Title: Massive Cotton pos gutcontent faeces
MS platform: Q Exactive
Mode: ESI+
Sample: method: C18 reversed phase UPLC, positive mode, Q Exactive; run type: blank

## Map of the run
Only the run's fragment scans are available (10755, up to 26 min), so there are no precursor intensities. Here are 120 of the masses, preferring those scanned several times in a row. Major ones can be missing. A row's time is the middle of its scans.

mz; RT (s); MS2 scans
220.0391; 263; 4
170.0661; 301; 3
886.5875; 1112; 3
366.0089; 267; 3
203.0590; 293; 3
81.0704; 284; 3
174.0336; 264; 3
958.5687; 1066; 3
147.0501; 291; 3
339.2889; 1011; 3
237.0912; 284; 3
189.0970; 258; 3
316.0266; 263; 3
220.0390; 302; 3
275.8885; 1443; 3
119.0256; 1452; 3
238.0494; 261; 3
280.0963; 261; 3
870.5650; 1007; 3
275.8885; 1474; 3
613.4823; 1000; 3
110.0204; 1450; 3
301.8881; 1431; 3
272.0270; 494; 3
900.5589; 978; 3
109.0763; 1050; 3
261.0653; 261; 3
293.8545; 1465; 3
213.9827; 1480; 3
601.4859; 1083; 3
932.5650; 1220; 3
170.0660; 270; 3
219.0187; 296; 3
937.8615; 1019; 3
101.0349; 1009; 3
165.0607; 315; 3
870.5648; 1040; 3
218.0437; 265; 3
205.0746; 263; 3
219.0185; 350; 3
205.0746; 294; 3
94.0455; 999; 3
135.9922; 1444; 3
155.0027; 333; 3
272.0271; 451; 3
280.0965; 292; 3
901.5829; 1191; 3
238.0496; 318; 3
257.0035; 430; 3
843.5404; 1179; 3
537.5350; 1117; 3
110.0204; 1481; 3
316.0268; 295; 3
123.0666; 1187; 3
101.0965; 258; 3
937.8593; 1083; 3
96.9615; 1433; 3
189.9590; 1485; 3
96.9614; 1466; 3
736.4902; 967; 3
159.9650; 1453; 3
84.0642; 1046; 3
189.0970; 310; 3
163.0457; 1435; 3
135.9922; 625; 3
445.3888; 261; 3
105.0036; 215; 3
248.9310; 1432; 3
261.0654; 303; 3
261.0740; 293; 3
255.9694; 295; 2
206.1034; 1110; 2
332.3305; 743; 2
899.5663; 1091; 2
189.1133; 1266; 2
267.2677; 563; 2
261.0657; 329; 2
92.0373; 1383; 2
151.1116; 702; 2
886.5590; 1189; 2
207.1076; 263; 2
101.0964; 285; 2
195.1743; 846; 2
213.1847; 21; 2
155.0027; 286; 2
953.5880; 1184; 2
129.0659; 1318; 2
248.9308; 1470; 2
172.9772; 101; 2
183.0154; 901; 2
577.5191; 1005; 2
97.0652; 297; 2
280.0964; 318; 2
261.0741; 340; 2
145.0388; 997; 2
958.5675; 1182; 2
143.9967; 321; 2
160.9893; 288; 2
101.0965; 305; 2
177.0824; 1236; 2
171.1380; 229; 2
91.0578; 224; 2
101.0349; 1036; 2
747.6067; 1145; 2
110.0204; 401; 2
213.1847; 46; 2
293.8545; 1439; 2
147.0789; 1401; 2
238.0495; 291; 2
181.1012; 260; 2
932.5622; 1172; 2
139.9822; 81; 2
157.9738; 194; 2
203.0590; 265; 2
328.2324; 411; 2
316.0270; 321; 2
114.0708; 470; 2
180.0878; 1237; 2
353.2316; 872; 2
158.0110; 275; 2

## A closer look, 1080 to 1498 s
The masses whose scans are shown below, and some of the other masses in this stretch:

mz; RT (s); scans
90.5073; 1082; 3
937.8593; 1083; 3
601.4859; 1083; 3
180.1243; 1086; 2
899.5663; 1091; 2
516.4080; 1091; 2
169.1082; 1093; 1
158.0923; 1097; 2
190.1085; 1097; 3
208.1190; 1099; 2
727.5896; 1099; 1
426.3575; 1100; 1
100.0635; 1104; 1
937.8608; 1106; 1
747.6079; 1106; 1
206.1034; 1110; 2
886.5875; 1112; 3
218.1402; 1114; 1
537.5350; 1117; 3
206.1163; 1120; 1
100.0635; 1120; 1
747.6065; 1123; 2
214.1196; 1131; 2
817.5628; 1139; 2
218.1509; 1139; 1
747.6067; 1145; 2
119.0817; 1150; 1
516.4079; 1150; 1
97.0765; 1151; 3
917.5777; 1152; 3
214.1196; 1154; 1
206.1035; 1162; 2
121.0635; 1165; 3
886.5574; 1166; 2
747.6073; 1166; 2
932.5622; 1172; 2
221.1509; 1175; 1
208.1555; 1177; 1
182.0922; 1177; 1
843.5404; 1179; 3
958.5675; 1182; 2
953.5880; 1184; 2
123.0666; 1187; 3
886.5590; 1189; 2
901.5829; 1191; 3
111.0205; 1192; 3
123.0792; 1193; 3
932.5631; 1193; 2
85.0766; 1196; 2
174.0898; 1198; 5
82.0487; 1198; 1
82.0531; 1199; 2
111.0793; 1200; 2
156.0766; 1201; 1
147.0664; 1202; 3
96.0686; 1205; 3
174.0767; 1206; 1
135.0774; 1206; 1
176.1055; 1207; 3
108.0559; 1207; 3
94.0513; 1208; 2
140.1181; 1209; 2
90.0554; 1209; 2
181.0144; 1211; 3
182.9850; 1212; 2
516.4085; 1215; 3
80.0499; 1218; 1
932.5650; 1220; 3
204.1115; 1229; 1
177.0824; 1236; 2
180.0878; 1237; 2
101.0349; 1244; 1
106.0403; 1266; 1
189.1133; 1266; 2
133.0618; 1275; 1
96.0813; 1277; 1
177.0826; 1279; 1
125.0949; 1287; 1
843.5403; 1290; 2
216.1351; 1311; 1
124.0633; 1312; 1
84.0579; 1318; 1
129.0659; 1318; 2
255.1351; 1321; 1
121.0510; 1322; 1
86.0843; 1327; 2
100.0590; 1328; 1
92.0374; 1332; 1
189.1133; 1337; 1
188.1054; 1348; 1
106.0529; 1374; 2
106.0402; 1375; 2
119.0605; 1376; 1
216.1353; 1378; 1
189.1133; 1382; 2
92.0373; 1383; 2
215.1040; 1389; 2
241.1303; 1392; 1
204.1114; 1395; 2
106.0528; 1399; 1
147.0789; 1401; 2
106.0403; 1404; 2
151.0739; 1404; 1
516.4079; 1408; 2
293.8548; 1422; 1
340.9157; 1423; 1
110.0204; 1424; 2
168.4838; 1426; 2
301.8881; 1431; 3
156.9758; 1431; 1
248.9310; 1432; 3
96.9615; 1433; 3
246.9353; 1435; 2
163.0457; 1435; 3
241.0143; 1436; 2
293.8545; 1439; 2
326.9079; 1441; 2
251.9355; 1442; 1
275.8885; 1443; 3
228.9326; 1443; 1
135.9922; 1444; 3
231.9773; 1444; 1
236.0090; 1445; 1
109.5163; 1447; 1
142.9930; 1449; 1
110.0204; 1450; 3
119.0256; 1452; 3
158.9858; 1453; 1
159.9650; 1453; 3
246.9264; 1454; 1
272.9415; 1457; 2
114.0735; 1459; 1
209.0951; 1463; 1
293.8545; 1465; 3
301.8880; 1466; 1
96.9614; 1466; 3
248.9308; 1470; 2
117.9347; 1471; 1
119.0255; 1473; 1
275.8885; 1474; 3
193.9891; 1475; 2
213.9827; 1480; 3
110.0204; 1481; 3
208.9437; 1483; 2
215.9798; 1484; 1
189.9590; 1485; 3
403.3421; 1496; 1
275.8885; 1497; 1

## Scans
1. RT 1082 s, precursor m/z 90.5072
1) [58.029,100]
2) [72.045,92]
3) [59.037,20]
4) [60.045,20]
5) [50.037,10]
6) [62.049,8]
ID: No annotation.

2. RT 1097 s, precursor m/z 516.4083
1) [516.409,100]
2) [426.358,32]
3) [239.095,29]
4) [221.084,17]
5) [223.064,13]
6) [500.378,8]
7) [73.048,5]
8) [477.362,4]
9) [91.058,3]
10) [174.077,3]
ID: Candidate ion formulas, none certain: C29H58NO4S+, score 0.38.

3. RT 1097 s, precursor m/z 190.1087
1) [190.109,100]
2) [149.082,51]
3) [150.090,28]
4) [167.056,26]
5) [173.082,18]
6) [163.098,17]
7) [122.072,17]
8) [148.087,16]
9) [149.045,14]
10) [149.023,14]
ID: Tentative composition C9H12N5+.
Fragment ions: 190.109 C9H12N5+ (precursor) | 173.082 C9H9N4+ loss of NH3 | 163.098 C8H11N4+ loss of HCN | 150.090 C7H10N4+• | 149.082 C7H9N4+ loss of C2H3N | 148.087 C8H10N3+ loss of CH2N2 | 122.072 C6H8N3+ loss of C3H4N2

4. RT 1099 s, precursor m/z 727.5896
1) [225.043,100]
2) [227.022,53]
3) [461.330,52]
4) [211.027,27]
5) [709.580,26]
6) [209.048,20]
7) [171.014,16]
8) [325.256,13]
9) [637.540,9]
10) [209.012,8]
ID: Precursor loses H2O to 709.580.

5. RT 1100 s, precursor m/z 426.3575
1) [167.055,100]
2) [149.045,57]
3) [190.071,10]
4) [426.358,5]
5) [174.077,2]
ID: Likely siloxane background ion.

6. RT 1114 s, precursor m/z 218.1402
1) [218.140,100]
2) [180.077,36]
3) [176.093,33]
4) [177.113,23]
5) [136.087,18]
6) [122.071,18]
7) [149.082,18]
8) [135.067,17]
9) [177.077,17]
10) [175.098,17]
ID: The ion is C11H16N5+. Another ion of the same compound would help confirm this.
Fragment ions: 218.140 C11H16N5+ (precursor) | 176.093 C8H10N5+ loss of C3H6 | 175.098 C9H11N4+ loss of C2H5N | 149.082 C7H9N4+ loss of C4H7N | 136.087 C7H10N3+ loss of C4H6N2 | 135.067 C6H7N4+ loss of C5H9N | 122.071 C6H8N3+ loss of C5H8N2

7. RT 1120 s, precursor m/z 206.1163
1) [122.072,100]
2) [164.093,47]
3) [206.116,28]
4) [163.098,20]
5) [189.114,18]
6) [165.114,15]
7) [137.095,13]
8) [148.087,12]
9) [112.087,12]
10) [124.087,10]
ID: Fragments with one fitting formula: 148.087 C8H10N3+, 112.087 C5H10N3+.

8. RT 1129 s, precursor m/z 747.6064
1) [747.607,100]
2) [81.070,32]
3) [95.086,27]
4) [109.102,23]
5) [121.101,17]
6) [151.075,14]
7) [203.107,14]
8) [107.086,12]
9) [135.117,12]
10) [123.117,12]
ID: Candidate ion formulas, none certain: C53H79O2+, score 0.52. If right, neutral C53H78O2, [M+H]+. Under C53H79O2+: assigned ions: 203.107 C13H15O2+, 151.075 C9H11O2+, 135.117 C10H15+, 123.117 C9H15+, 121.101 C9H13+, 109.102 C8H13+, 107.086 C8H11+, 95.086 C7H11+, 81.070 C6H9+.

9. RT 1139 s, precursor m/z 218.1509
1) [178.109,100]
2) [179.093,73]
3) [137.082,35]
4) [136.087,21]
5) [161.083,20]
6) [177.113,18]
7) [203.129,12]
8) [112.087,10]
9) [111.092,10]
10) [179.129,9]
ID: Fragments with one fitting formula: 112.087 C5H10N3+, 111.092 C6H11N2+.

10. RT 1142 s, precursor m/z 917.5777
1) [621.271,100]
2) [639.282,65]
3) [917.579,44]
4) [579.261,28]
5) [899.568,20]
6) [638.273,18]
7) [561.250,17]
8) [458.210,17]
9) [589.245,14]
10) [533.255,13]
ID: Tentative composition C56H77N4O7+.
Chance of each structure for C56H76N4O7 [M+H]+: C=Cc1c(C)c2cc3nc(c4c5nc(cc6[nH]c(cc1[nH]2)c(C)c6CC)C(C)=C5C(=O)OC4(OC)C(=O)OC)C(CCC(=O)OCC=C(C)CCCC(C)CCCC(C)CCCC(C)C)C3C (0.11) | C=Cc1c2[nH]c(c1C)C=C1N=C(C(=C(O)C(=O)OC)C3=NC(=CC4=NC(=C2)C(C)=C4CC)C(C)=C3C(=O)OC)C(CCC(=O)OCC=C(C)CCCC(C)CCCC(C)CCCC(C)C)C1C (0.05) | none of these (0.84)
Fragment ions: 917.579 C56H77N4O7+ (precursor) | 899.568 C56H75N4O6+ loss of H2O | 639.282 C36H39N4O7+ | 621.271 C36H37N4O6+ | 589.245 C35H33N4O5+ | 579.261 C34H35N4O5+ | 561.250 C34H33N4O4+

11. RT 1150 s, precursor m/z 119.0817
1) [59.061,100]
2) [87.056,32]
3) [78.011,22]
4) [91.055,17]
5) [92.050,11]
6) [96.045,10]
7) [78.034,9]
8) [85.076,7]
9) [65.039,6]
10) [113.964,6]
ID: Tentative composition C4H11N2O2+.
Fragment ions: 87.056 C3H7N2O+ loss of CH4O | 59.061 C2H7N2+ loss of C2H4O2

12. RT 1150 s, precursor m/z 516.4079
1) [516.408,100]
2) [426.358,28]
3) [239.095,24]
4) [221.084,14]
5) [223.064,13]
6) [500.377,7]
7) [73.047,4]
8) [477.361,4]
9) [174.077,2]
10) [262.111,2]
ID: Candidate ion formulas, none certain: C29H58NO4S+, score 0.34.

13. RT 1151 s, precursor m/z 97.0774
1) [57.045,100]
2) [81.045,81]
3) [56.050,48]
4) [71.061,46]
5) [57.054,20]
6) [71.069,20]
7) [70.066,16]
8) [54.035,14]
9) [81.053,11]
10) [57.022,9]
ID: The ion is C5H9N2+.
Fragment ions: 81.045 C4H5N2+ loss of CH4 | 71.061 C3H7N2+ loss of C2H2 | 70.066 C4H8N+ loss of HCN | 57.045 C2H5N2+ loss of C3H4 | 56.050 C3H6N+ loss of C2H3N | 54.035 C3H4N+ loss of C2H5N

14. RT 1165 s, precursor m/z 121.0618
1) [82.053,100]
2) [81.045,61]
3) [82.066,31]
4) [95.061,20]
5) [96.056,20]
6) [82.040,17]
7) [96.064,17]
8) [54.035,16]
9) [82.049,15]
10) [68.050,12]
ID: Fragments with one fitting formula: 68.050 C4H6N+, 54.035 C3H4N+.

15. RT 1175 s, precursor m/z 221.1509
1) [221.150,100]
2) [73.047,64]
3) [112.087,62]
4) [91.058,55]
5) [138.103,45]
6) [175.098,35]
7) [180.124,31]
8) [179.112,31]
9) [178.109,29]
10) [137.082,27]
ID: The ion is C10H17N6+. Another ion of the same compound would help confirm this.
Fragment ions: 221.150 C10H17N6+ (precursor) | 180.124 C8H14N5+ loss of C2H3N | 178.109 C8H12N5+ loss of C2H5N | 175.098 C9H11N4+ loss of CH6N2 | 138.103 C7H12N3+ loss of C3H5N3 | 137.082 C6H9N4+ loss of C4H8N2 | 112.087 C5H10N3+ loss of C5H7N3

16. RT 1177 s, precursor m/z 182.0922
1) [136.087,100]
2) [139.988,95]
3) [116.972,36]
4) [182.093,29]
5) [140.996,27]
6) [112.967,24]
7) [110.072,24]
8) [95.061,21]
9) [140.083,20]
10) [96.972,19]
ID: Tentative composition C8H12N3O2+. The call may need more than this one scan.
Fragment ions: 182.093 C8H12N3O2+ (precursor) | 140.083 C6H10N3O+ loss of C2H2O | 136.087 C7H10N3+ loss of CH2O2 | 110.072 C5H8N3+ loss of C3H4O2 | 95.061 C5H7N2+ loss of C3H5NO2

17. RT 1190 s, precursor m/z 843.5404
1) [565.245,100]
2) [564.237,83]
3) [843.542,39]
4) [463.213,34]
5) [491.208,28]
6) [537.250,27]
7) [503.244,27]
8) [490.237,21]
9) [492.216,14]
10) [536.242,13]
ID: Tentative composition C53H71N4O5+.
Fragment ions: 843.542 C53H71N4O5+ (precursor) | 565.245 C33H33N4O5+ | 564.237 C33H32N4O5+• | 537.250 C32H33N4O4+ | 536.242 C32H32N4O4+• | 503.244 C32H31N4O2+ | 492.216 C30H28N4O3+• | 491.208 C30H27N4O3+ | 490.237 C28H32N3O5+ | 463.213 C29H27N4O2+

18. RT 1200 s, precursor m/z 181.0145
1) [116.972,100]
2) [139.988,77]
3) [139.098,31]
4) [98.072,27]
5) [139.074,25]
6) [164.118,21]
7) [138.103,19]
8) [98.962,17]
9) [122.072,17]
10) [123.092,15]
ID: Likely inorganic or metal-containing ion. A better scan would help confirm this.

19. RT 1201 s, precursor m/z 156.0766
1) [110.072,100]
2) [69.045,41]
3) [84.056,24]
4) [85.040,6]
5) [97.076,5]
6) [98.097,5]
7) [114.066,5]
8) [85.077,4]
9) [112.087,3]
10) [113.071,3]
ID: Likely formula C6H9N3O2 ([M+H]+, ion C6H10N3O2+).
Chance of each structure for C6H9N3O2 [M+H]+: histidine, NC(Cc1c[nH]cn1)C(=O)O (0.14) | 3-(1-Pyrazolyl)-alanine, NC(Cn1cccn1)C(=O)O (0.07) | 2-(pyrazol-1-ylamino)propanoic acid, CC(Nn1cccn1)C(=O)O (0.07) | none of these (0.72)
Fragment ions: 114.066 C4H8N3O+ loss of C2H2O | 110.072 C5H8N3+ loss of CH2O2 | 97.076 C5H9N2+ loss of CHNO2 | 85.040 C3H5N2O+ loss of C3H5NO | 84.056 C3H6N3+ loss of C3H4O2 | 69.045 C3H5N2+ loss of C3H5NO2

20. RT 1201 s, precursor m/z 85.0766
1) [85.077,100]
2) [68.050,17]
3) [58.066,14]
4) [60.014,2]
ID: Likely formula C4H8N2 ([M+H]+, ion C4H9N2+).
Fragment ions: 85.077 C4H9N2+ (precursor) | 68.050 C4H6N+ loss of NH3 | 58.066 C3H8N+ loss of HCN

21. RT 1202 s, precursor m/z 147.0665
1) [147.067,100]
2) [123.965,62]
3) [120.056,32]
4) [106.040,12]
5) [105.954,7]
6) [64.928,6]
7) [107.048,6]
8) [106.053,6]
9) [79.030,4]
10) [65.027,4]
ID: The ion is C7H7N4+. May be an in-source fragment.

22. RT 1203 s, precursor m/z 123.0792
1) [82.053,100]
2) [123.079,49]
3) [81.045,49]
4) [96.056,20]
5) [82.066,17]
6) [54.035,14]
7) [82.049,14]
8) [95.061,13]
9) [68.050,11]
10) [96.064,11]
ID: Fragments with one fitting formula: 96.056 C4H6N3+, 95.061 C5H7N2+, 82.066 C5H8N+, 81.045 C4H5N2+, 68.050 C4H6N+, 54.035 C3H4N+.

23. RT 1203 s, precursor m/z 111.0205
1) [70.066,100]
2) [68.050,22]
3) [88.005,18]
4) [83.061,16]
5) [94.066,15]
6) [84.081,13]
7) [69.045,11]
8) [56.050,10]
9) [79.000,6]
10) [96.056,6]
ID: Unknown.

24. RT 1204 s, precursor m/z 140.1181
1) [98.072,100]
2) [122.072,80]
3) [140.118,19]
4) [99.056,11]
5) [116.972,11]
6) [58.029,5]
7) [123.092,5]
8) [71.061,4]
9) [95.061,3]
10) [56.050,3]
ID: The ion is C7H14N3+.

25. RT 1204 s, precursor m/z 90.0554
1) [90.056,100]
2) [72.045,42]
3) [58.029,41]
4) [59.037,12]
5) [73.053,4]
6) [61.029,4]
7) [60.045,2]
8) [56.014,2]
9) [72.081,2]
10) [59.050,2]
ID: Likely formula C3H7NO2 ([M+H]+, ion C3H8NO2+).
Chance of each structure for C3H7NO2 [M+H]+: Alanine, CC(N)C(=O)O (0.22) | methoxyacetamide, COCC(N)=O (0.03) | 2-aminocyclopropane-1,1-diol, NC1CC1(O)O (0.03) | none of these (0.72)
Fragment ions: 90.056 C3H8NO2+ (precursor) | 72.045 C3H6NO+ loss of H2O | 61.029 C2H5O2+ loss of CH3N | 60.045 C2H6NO+ loss of CH2O | 58.029 C2H4NO+ loss of CH4O | 56.014 C2H2NO+

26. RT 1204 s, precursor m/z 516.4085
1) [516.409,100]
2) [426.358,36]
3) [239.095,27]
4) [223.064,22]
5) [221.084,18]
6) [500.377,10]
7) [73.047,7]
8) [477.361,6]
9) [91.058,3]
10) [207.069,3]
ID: Candidate ion formulas, none certain: C29H58NO4S+, score 0.31.

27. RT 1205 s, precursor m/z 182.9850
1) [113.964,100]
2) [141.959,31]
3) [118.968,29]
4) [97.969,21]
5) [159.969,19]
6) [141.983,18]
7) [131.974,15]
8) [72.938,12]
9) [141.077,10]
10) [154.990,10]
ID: Reads as iron adduct ion (FeC5H7N2O2+).

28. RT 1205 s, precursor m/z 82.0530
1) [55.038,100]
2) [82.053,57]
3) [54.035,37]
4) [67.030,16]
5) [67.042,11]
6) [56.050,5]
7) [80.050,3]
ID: Fragments with one fitting formula: 67.030 C3H3N2+, 54.035 C3H4N+.

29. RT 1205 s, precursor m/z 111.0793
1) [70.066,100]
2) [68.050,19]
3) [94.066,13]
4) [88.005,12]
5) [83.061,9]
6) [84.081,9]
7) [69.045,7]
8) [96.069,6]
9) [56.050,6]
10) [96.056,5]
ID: Fragments with one fitting formula: 96.056 C4H6N3+, 83.061 C4H7N2+, 70.066 C4H8N+, 69.045 C3H5N2+, 68.050 C4H6N+, 56.050 C3H6N+. Possible markers: 70.066 (proline immonium).

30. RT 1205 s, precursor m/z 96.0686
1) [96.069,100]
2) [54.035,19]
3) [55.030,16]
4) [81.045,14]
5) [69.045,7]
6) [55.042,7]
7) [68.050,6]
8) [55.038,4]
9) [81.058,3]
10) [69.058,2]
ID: Fragments with one fitting formula: 81.045 C4H5N2+, 69.045 C3H5N2+, 68.050 C4H6N+, 55.030 C2H3N2+, 54.035 C3H4N+.

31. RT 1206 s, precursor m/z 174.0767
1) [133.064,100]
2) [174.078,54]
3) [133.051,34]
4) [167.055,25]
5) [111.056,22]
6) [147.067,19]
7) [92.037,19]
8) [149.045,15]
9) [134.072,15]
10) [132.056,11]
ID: Tentative composition C8H8N5+. The call may need more than this one scan.
Fragment ions: 174.078 C8H8N5+ (precursor) | 147.067 C7H7N4+ loss of HCN | 134.072 C7H8N3+ loss of CN2 | 133.064 C7H7N3+• | 133.051 C6H5N4+ loss of C2H3N | 132.056 C7H6N3+ loss of CH2N2 | 92.037 C5H4N2+•

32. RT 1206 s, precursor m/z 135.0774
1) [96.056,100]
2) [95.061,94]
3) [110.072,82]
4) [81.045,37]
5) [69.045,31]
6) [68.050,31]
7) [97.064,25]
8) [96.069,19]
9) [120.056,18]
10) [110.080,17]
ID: Precursor loses 3 H2O to 81.045. Fragments with one fitting formula: 120.056 C6H6N3+, 69.045 C3H5N2+, 68.050 C4H6N+.

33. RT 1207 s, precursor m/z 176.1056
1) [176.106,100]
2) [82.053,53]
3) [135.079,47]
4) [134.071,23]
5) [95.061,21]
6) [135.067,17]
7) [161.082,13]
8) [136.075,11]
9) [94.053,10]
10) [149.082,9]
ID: Fragments with one fitting formula: 149.082 C7H9N4+, 135.067 C6H7N4+, 134.071 C7H8N3+.

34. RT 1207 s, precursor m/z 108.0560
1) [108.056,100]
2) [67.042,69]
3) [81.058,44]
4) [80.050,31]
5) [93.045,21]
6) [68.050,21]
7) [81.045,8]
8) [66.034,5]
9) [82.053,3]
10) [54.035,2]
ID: Likely formula C5H5N3 ([M+H]+, ion C5H6N3+).
Fragment ions: 108.056 C5H6N3+ (precursor) | 81.045 C4H5N2+ loss of HCN | 68.050 C4H6N+ loss of CN2 | 66.034 C4H4N+ loss of CH2N2

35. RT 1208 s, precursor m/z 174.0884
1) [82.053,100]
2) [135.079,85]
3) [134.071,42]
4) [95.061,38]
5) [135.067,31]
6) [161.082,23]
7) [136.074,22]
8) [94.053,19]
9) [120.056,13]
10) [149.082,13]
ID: Fragments with one fitting formula: 135.067 C6H7N4+, 134.071 C7H8N3+, 120.056 C6H6N3+, 95.061 C5H7N2+.

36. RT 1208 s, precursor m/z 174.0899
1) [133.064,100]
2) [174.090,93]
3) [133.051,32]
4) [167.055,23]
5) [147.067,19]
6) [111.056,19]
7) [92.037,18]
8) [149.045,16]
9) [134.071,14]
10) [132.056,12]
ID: Fragments with one fitting formula: 134.071 C7H8N3+, 133.051 C6H5N4+, 132.056 C7H6N3+.

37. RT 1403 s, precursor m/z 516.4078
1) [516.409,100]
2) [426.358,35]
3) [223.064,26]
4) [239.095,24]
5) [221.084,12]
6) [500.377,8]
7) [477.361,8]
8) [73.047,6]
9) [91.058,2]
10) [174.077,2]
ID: Candidate ion formulas, none certain: C29H58NO4S+, score 0.28.

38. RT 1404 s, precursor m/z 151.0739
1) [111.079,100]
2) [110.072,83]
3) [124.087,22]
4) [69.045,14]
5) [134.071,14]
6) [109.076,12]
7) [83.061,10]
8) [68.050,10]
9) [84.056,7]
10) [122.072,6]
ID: Fragments with one fitting formula: 134.071 C7H8N3+, 122.072 C6H8N3+, 110.072 C5H8N3+, 109.076 C6H9N2+, 84.056 C3H6N3+, 83.061 C4H7N2+. Possible markers: 110.072 (histidine immonium).

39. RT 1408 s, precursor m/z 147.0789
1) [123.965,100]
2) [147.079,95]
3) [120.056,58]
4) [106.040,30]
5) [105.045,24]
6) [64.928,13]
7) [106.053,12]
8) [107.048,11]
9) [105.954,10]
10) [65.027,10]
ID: Fragments with one fitting formula: 120.056 C6H6N3+, 106.040 C5H4N3+, 105.045 C6H5N2+.

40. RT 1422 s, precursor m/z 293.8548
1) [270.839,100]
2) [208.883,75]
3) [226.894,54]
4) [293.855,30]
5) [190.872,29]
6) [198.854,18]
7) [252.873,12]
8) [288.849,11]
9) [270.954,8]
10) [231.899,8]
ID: Likely inorganic or metal-containing ion.

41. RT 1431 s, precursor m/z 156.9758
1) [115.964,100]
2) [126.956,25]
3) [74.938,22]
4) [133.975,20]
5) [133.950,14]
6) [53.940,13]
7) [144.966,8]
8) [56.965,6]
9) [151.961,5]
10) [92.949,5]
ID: Likely inorganic or metal-containing ion.

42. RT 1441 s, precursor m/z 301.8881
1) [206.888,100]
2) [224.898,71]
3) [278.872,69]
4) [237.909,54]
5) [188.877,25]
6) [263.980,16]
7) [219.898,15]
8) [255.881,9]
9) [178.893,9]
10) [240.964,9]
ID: Likely inorganic or metal-containing ion.

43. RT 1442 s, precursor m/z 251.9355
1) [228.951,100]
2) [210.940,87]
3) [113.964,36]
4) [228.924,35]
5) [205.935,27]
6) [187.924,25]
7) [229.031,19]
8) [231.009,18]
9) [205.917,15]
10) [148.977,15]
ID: Likely inorganic or metal-containing ion.

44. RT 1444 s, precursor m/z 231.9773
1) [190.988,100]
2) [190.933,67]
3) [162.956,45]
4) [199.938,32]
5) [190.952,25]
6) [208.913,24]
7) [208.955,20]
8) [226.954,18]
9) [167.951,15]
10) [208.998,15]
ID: Likely inorganic or metal-containing ion.

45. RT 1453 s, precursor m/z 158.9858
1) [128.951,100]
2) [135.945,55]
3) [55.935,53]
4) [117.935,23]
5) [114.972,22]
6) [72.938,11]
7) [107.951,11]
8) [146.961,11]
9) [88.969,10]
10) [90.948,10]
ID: Likely inorganic or metal-containing ion.

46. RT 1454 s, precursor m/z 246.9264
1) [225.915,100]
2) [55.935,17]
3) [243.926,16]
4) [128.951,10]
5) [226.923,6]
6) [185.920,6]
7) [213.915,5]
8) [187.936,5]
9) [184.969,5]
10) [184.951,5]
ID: Likely inorganic or metal-containing ion.

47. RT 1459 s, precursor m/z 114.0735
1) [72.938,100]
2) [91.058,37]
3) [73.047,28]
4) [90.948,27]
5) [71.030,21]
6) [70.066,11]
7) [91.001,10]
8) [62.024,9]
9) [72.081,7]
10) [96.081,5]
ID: Unassigned.

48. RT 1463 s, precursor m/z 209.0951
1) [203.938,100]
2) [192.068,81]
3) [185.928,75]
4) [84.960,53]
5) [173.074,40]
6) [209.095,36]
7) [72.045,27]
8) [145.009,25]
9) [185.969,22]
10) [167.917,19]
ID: Precursor loses NH3 to 192.068, 2 H2O to 173.074. Fragments with one fitting formula: 72.045 C3H6NO+.

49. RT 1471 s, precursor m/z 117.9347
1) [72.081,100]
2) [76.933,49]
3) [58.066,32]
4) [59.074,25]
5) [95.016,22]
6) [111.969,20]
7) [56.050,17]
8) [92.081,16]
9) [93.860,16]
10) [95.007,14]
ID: No confident match or formula.

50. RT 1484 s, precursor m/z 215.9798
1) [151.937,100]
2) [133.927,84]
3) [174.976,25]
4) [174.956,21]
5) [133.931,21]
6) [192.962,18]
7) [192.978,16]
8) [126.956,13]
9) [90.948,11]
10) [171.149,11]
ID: Likely inorganic or metal-containing ion.

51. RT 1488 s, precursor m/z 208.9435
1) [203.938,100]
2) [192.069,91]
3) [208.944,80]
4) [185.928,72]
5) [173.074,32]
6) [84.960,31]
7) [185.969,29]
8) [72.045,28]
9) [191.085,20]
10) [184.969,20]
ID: No confident match or formula.

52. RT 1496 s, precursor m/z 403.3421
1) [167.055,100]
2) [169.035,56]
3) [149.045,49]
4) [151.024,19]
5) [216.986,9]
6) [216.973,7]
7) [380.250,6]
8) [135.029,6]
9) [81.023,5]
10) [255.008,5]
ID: Likely siloxane background ion.

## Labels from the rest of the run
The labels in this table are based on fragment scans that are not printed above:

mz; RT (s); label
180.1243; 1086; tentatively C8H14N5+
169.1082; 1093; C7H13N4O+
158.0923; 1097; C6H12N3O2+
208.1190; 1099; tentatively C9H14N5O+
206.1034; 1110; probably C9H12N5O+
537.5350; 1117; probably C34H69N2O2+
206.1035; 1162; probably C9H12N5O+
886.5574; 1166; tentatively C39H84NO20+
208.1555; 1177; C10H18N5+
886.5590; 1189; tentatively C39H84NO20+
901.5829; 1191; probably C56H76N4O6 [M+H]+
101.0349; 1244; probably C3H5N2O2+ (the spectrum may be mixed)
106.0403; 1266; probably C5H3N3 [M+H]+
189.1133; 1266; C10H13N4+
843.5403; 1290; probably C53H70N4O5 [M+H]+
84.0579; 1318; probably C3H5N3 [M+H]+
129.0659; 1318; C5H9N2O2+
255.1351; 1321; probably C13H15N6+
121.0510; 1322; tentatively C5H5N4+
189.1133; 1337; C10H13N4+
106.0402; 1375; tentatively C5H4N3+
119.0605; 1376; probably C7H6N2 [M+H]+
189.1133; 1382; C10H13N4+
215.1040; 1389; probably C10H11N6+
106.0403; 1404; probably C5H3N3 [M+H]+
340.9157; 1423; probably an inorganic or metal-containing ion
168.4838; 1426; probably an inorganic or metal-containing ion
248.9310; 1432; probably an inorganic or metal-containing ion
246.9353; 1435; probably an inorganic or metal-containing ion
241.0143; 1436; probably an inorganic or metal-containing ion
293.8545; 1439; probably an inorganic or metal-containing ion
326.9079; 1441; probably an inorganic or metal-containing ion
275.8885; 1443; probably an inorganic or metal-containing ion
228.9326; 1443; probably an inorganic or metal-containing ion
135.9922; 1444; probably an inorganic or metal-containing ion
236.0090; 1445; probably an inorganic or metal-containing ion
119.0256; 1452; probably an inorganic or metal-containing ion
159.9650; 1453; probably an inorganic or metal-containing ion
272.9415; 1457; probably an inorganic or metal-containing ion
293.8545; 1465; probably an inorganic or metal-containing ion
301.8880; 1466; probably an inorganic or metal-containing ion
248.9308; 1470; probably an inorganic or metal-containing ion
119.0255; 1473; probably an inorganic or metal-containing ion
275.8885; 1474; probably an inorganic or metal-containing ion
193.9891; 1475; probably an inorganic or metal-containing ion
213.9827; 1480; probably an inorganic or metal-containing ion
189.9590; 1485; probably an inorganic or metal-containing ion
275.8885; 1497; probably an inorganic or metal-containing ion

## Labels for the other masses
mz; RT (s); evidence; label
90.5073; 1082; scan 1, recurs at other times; unlabelled (perhaps background, or a peak's tail)
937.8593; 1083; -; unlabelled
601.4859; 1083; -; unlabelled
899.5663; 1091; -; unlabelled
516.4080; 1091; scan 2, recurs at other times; unlabelled (perhaps background, or a peak's tail)
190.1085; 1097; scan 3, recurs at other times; tentatively C9H12N5+ (perhaps background, or a peak's tail)
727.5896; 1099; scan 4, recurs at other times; unlabelled (perhaps background, or a peak's tail)
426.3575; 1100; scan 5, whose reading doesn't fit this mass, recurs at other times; unlabelled (perhaps background, or a peak's tail)
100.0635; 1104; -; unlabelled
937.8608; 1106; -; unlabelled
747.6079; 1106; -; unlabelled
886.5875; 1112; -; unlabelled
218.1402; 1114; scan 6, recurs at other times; probably C11H16N5+ (perhaps background, or a peak's tail)
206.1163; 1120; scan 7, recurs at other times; unlabelled (perhaps background, or a peak's tail)
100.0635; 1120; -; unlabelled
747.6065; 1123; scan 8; unlabelled
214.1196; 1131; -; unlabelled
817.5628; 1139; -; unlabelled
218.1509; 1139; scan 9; unlabelled
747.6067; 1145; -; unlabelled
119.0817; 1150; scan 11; tentatively C4H11N2O2+
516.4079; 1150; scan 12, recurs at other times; unlabelled (perhaps background, or a peak's tail)
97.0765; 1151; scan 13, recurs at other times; C5H9N2+ (perhaps background, or a peak's tail)
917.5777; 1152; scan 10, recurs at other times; tentatively C56H77N4O7+ (perhaps background, or a peak's tail)
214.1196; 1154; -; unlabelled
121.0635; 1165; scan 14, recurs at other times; unlabelled (perhaps background, or a peak's tail)
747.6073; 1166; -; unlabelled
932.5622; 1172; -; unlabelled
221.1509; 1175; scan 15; probably C10H17N6+
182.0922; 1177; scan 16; tentatively C8H12N3O2+
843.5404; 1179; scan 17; tentatively C53H71N4O5+
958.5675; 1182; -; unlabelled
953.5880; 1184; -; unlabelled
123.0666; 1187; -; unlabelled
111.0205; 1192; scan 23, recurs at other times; unlabelled (perhaps background, or a peak's tail)
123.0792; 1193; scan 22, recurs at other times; unlabelled (perhaps background, or a peak's tail)
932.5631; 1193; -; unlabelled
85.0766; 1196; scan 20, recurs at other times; probably C4H8N2 [M+H]+ (perhaps background, or a peak's tail)
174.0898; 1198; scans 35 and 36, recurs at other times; unlabelled (perhaps background, or a peak's tail)
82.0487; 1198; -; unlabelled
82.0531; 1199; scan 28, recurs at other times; unlabelled (perhaps background, or a peak's tail)
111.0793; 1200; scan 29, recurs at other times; unlabelled (perhaps background, or a peak's tail)
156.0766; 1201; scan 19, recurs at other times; probably C6H9N3O2 [M+H]+ (perhaps background, or a peak's tail)
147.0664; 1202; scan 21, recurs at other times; probably C7H7N4+ (perhaps background, or a peak's tail)
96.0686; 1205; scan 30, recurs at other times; unlabelled (perhaps background, or a peak's tail)
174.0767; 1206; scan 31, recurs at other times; tentatively C8H8N5+ (perhaps background, or a peak's tail)
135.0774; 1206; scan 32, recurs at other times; unlabelled (perhaps background, or a peak's tail)
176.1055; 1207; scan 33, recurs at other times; unlabelled (perhaps background, or a peak's tail)
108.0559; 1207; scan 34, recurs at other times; probably C5H5N3 [M+H]+ (perhaps background, or a peak's tail)
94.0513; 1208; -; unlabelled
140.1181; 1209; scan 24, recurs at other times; probably C7H14N3+ (perhaps background, or a peak's tail)
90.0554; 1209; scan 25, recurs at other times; probably C3H7NO2 [M+H]+ (perhaps background, or a peak's tail)
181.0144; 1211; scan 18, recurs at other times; probably an inorganic or metal-containing ion (perhaps background, or a peak's tail)
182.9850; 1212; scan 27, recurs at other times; probably an iron adduct ion (perhaps background, or a peak's tail)
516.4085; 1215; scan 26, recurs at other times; unlabelled (perhaps background, or a peak's tail)
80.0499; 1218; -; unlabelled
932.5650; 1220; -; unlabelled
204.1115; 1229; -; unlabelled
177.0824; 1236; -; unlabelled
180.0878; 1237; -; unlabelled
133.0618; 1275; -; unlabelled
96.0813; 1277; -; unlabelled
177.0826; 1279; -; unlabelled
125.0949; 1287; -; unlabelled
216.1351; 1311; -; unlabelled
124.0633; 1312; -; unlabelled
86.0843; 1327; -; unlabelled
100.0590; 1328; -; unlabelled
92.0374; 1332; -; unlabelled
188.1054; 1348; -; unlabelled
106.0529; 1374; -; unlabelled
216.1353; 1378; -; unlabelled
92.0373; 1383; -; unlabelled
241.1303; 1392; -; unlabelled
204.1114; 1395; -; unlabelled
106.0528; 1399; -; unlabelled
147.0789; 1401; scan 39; unlabelled
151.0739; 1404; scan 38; unlabelled
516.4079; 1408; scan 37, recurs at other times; unlabelled (perhaps background, or a peak's tail)
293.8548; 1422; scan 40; probably an inorganic or metal-containing ion
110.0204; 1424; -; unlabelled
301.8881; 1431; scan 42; probably an inorganic or metal-containing ion
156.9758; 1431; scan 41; probably an inorganic or metal-containing ion
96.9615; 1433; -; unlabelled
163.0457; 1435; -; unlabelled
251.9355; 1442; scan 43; probably an inorganic or metal-containing ion
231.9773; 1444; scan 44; probably an inorganic or metal-containing ion
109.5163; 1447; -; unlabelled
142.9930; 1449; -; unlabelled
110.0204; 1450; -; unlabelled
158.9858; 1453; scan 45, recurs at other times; probably an inorganic or metal-containing ion (perhaps background, or a peak's tail)
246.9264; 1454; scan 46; probably an inorganic or metal-containing ion
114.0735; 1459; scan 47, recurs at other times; unlabelled (perhaps background, or a peak's tail)
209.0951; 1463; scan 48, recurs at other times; unlabelled (perhaps background, or a peak's tail)
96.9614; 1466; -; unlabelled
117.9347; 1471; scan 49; unlabelled
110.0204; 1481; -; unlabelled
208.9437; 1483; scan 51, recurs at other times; unlabelled (perhaps background, or a peak's tail)
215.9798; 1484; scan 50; probably an inorganic or metal-containing ion
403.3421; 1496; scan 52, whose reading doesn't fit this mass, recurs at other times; unlabelled (perhaps background, or a peak's tail)